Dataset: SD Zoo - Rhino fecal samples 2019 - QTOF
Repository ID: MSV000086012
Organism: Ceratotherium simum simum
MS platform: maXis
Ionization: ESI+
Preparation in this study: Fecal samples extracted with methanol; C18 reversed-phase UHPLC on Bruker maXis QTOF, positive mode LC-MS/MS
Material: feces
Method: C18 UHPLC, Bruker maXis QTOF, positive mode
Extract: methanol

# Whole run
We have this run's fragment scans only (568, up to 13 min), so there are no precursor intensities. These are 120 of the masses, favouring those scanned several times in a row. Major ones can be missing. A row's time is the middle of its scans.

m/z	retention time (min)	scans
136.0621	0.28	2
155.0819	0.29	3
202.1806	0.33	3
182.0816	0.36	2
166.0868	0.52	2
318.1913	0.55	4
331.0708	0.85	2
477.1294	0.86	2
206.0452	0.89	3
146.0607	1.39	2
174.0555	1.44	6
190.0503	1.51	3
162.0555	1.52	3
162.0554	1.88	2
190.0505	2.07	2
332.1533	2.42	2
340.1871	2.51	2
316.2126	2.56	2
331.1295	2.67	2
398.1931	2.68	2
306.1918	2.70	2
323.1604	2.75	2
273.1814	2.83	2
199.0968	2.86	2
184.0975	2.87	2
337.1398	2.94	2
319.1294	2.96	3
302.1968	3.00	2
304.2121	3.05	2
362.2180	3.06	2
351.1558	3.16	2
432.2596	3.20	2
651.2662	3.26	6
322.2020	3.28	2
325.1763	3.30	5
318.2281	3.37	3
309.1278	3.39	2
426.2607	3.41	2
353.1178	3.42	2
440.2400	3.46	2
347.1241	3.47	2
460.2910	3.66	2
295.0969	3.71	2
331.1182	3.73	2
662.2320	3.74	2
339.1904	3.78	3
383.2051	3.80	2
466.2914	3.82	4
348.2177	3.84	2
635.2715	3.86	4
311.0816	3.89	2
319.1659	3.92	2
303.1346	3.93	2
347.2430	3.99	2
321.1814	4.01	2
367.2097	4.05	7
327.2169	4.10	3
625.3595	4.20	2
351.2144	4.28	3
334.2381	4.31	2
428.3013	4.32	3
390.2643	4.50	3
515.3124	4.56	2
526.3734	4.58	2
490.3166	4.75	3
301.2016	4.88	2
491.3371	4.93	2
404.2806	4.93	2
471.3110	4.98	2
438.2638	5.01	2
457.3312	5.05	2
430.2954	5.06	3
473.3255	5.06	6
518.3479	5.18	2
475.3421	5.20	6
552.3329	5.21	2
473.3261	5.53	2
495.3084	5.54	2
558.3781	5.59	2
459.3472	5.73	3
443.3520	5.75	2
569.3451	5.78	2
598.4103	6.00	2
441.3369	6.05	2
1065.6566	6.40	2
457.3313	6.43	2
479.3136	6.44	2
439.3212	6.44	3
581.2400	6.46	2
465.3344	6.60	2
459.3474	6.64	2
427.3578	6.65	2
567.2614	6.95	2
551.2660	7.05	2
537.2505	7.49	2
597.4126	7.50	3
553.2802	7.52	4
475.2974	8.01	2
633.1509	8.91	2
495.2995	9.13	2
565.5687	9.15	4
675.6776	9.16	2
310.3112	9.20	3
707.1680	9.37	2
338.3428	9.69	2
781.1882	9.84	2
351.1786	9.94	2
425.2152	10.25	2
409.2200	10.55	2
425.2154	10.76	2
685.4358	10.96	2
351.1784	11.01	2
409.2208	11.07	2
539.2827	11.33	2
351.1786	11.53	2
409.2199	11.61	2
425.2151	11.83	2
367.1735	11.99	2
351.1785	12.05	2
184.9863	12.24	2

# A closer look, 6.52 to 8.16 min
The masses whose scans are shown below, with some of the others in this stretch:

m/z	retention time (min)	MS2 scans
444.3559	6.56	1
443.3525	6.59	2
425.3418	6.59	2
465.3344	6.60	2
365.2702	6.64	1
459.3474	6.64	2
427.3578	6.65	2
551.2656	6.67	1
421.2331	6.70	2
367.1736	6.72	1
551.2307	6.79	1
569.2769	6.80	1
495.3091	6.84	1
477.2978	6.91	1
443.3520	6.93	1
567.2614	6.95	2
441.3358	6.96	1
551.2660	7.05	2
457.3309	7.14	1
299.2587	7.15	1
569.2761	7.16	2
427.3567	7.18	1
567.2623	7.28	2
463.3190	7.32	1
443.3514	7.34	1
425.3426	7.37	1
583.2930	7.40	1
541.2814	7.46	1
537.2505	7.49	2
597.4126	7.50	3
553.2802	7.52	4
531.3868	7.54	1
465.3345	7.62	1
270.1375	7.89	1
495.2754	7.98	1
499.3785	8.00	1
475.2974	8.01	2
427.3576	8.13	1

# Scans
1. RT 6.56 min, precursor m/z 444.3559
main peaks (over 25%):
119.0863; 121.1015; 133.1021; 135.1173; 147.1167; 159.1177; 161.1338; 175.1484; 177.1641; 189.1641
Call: The ion is C29H47O3+. The selected precursor is its M+1 isotope peak. (p = 0.93)

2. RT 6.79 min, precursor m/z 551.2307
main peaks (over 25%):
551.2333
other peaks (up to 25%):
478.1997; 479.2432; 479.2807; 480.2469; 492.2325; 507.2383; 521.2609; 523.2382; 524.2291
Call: Ion formula probably C32H31N4O5+.

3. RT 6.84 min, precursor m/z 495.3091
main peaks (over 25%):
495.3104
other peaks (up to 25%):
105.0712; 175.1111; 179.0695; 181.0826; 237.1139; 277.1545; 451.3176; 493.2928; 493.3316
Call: The ion is C29H44NaO5+. This ion alone may not settle the call.

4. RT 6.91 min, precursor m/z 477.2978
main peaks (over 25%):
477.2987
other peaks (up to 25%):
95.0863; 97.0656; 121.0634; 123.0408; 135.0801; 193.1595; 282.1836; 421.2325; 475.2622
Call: The ion is C29H42NaO4+. This ion alone may not settle the call. (p = 0.92).
Peaks:
- 95.0863 C7H11+
- 97.0656 C6H9O+
- 121.0634 C6H10NaO+
- 135.0801 C9H11O+
- 193.1595 C13H21O+
- 282.1836 C16H26O4+•
- 477.2987 C29H42NaO4+ (precursor)

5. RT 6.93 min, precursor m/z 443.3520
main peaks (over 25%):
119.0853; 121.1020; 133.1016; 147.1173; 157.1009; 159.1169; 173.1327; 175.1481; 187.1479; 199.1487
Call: Level 3: related to the [M+H]+ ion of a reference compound, C=C(C)C1CCC2(C(=O)O)CCC3(C)C(CCC4C5(C)CCC(=O)C(C)(C)C5C(O)CC43C)C12, with -CO (-27.9949 Da). 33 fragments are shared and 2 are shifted. Ion C29H47O3+, neutral C29H46O3. Treat the relationship as a lead only.
Peaks:
- 119.0853 C9H11+
- 121.1020 C9H13+
- 133.1016 C10H13+
- 147.1173 C11H15+
- 157.1009 C12H13+
- 159.1169 C12H15+
- 173.1327 C13H17+
- 175.1481 C13H19+
- 187.1479 C14H19+
- 199.1487 C15H19+

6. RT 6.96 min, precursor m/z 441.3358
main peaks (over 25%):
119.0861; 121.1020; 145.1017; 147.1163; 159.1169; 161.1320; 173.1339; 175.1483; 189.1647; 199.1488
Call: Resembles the [M+H-H2O]+ spectrum of Asiatic Acid (CC1CCC2(C(=O)O)CCC3(C)C(=CCC4C5(C)CC(O)C(O)C(C)(CO)C5CCC43C)C2C1C, m/z 471.3469); the precursor differs by -CH2O. 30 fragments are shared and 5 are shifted. That gives C29H45O3+. The formula is firmer than the structure.
Peaks:
- 119.0861 C9H11+
- 121.1020 C9H13+
- 145.1017 C11H13+
- 159.1169 C12H15+
- 173.1339 C13H17+
- 175.1483 C13H19+
- 189.1647 C14H21+
- 199.1488 C15H19+

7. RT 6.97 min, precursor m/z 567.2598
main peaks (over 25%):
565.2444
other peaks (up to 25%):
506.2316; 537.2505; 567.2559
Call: Precursor ion composition C32H39O9+; no structure assigned.

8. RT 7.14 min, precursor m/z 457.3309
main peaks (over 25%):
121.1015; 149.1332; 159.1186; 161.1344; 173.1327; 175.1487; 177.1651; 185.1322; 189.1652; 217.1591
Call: C29H45O4+; most likely C29H44O4 as [M+H]+. No structure assigned. (p = 0.80).
Peaks:
- 121.1015 C9H13+
- 149.1332 C11H17+
- 173.1327 C13H17+
- 175.1487 C13H19+
- 177.1651 C13H21+
- 185.1322 C14H17+
- 189.1652 C14H21+
- 217.1591 C15H21O+

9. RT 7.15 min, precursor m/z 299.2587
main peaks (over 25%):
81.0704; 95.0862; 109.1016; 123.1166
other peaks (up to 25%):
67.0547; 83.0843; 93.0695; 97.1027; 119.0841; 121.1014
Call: Tentatively 10-Oxooctadecanoic acid, CCCCCCCCC(=O)CCCCCCCCC(=O)O (C18H34O3, [M+H]+). (p = 0.61). Class: Fatty Acyls.
Peaks:
- 67.0547 C5H7+
- 81.0704 C6H9+
- 93.0695 C7H9+
- 95.0862 C7H11+
- 109.1016 C8H13+
- 121.1014 C9H13+
- 123.1166 C9H15+
Structure candidates for C18H34O3 [M+H]+, most likely first:
- 10-Oxooctadecanoic acid, CCCCCCCCC(=O)CCCCCCCCC(=O)O 61%
- none of these 39%

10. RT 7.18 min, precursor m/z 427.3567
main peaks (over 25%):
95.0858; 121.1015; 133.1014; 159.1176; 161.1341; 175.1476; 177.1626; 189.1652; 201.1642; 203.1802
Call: The ion is C29H47O2+. (p = 1.00).
Peaks:
- 95.0858 C7H11+
- 121.1015 C9H13+
- 133.1014 C10H13+
- 159.1176 C12H15+
- 189.1652 C14H21+
- 201.1642 C15H21+
- 203.1802 C15H23+

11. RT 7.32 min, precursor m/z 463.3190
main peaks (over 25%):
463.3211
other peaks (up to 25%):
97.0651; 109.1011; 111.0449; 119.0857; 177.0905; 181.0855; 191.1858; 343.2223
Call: Ion formula probably C29H44NaO3+. This ion alone may not settle the call.

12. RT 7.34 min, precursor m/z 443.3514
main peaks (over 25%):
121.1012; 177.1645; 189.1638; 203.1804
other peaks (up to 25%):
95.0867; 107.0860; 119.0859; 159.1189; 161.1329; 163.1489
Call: C29H47O3+; most likely C29H46O3 as [M+H]+. No structure assigned. (p = 0.82). Class: Prenol lipids.
Peaks:
- 95.0867 C7H11+
- 107.0860 C8H11+
- 119.0859 C9H11+
- 121.1012 C9H13+
- 161.1329 C12H17+
- 163.1489 C12H19+
- 177.1645 C13H21+
- 189.1638 C14H21+
- 203.1804 C15H23+

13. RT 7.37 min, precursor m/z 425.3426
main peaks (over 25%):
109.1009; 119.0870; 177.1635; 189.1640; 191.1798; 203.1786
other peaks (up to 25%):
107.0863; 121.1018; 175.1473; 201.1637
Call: Appears at about the same time as scan 12, and together they fit one molecule, C29H46O3, as [M+H]+ there and [M+H-H2O]+ here. The ion is then C29H45O2+.
Peaks:
- 107.0863 C8H11+
- 109.1009 C8H13+
- 119.0870 C9H11+
- 121.1018 C9H13+
- 177.1635 C13H21+
- 189.1640 C14H21+
- 191.1798 C14H23+
- 201.1637 C15H21+

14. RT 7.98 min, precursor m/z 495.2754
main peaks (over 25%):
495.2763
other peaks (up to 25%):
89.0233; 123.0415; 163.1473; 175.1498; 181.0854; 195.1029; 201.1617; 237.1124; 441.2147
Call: Ion formula probably C30H39O6+.

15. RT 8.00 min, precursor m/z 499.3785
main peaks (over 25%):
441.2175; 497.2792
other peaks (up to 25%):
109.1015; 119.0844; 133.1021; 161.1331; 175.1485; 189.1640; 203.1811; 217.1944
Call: By mass alone: 161.1331 C12H17+, 133.1021 C10H13+, 109.1015 C8H13+.

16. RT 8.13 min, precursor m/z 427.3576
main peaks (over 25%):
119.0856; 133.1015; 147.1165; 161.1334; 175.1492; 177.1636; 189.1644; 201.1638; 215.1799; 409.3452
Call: The ion is C29H47O2+. (p = 1.00).
Peaks:
- 119.0856 C9H11+
- 133.1015 C10H13+
- 147.1165 C11H15+
- 161.1334 C12H17+
- 175.1492 C13H19+
- 177.1636 C13H21+
- 189.1644 C14H21+
- 201.1638 C15H21+
- 215.1799 C16H23+

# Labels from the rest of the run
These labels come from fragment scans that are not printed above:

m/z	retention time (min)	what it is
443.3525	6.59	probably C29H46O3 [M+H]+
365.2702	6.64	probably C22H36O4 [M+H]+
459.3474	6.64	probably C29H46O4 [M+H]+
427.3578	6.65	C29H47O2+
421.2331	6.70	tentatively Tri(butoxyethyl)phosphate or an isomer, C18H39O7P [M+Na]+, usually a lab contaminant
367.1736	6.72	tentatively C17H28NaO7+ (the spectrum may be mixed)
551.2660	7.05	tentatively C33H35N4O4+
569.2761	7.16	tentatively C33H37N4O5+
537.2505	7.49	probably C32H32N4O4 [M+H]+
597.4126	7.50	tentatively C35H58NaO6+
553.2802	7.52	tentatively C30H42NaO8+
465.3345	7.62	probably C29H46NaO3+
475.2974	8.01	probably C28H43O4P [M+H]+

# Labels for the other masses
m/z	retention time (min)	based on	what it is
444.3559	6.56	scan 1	perhaps an isotope peak of C29H47O3+
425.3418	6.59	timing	probably [M+H-H2O]+ of the molecule that gives 443.3525 (C29H46O3)
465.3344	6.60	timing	probably [M+Na]+ of the molecule that gives 443.3525 (C29H46O3)
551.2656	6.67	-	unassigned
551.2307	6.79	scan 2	tentatively C32H31N4O5+
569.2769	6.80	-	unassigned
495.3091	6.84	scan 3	probably C29H44NaO5+
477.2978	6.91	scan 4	probably C29H42NaO4+
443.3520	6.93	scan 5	probably C29H46O3 [M+H]+
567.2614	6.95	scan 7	C32H39O9+
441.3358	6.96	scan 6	C29H45O3+
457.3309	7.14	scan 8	probably C29H44O4 [M+H]+
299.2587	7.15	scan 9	tentatively 10-Oxooctadecanoic acid, C18H34O3 [M+H]+
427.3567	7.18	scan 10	C29H47O2+
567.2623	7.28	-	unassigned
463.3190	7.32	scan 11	tentatively C29H44NaO3+
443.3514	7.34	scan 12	probably C29H46O3 [M+H]+
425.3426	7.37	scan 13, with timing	probably [M+H-H2O]+ of the molecule that gives 443.3514 (C29H46O3)
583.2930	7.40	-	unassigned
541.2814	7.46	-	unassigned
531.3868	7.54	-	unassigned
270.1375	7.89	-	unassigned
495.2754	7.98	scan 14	tentatively C30H39O6+
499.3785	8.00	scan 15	unassigned
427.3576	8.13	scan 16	C29H47O2+

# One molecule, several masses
- At 6.59 min, 3 masses probably come from one molecule, C29H46O3: 443.3525 [M+H]+, 465.3344 [M+Na]+ and 425.3418 [M+H-H2O]+.
- At 7.34 min, 2 masses probably come from one molecule, C29H46O3: 443.3514 [M+H]+ and 425.3426 [M+H-H2O]+.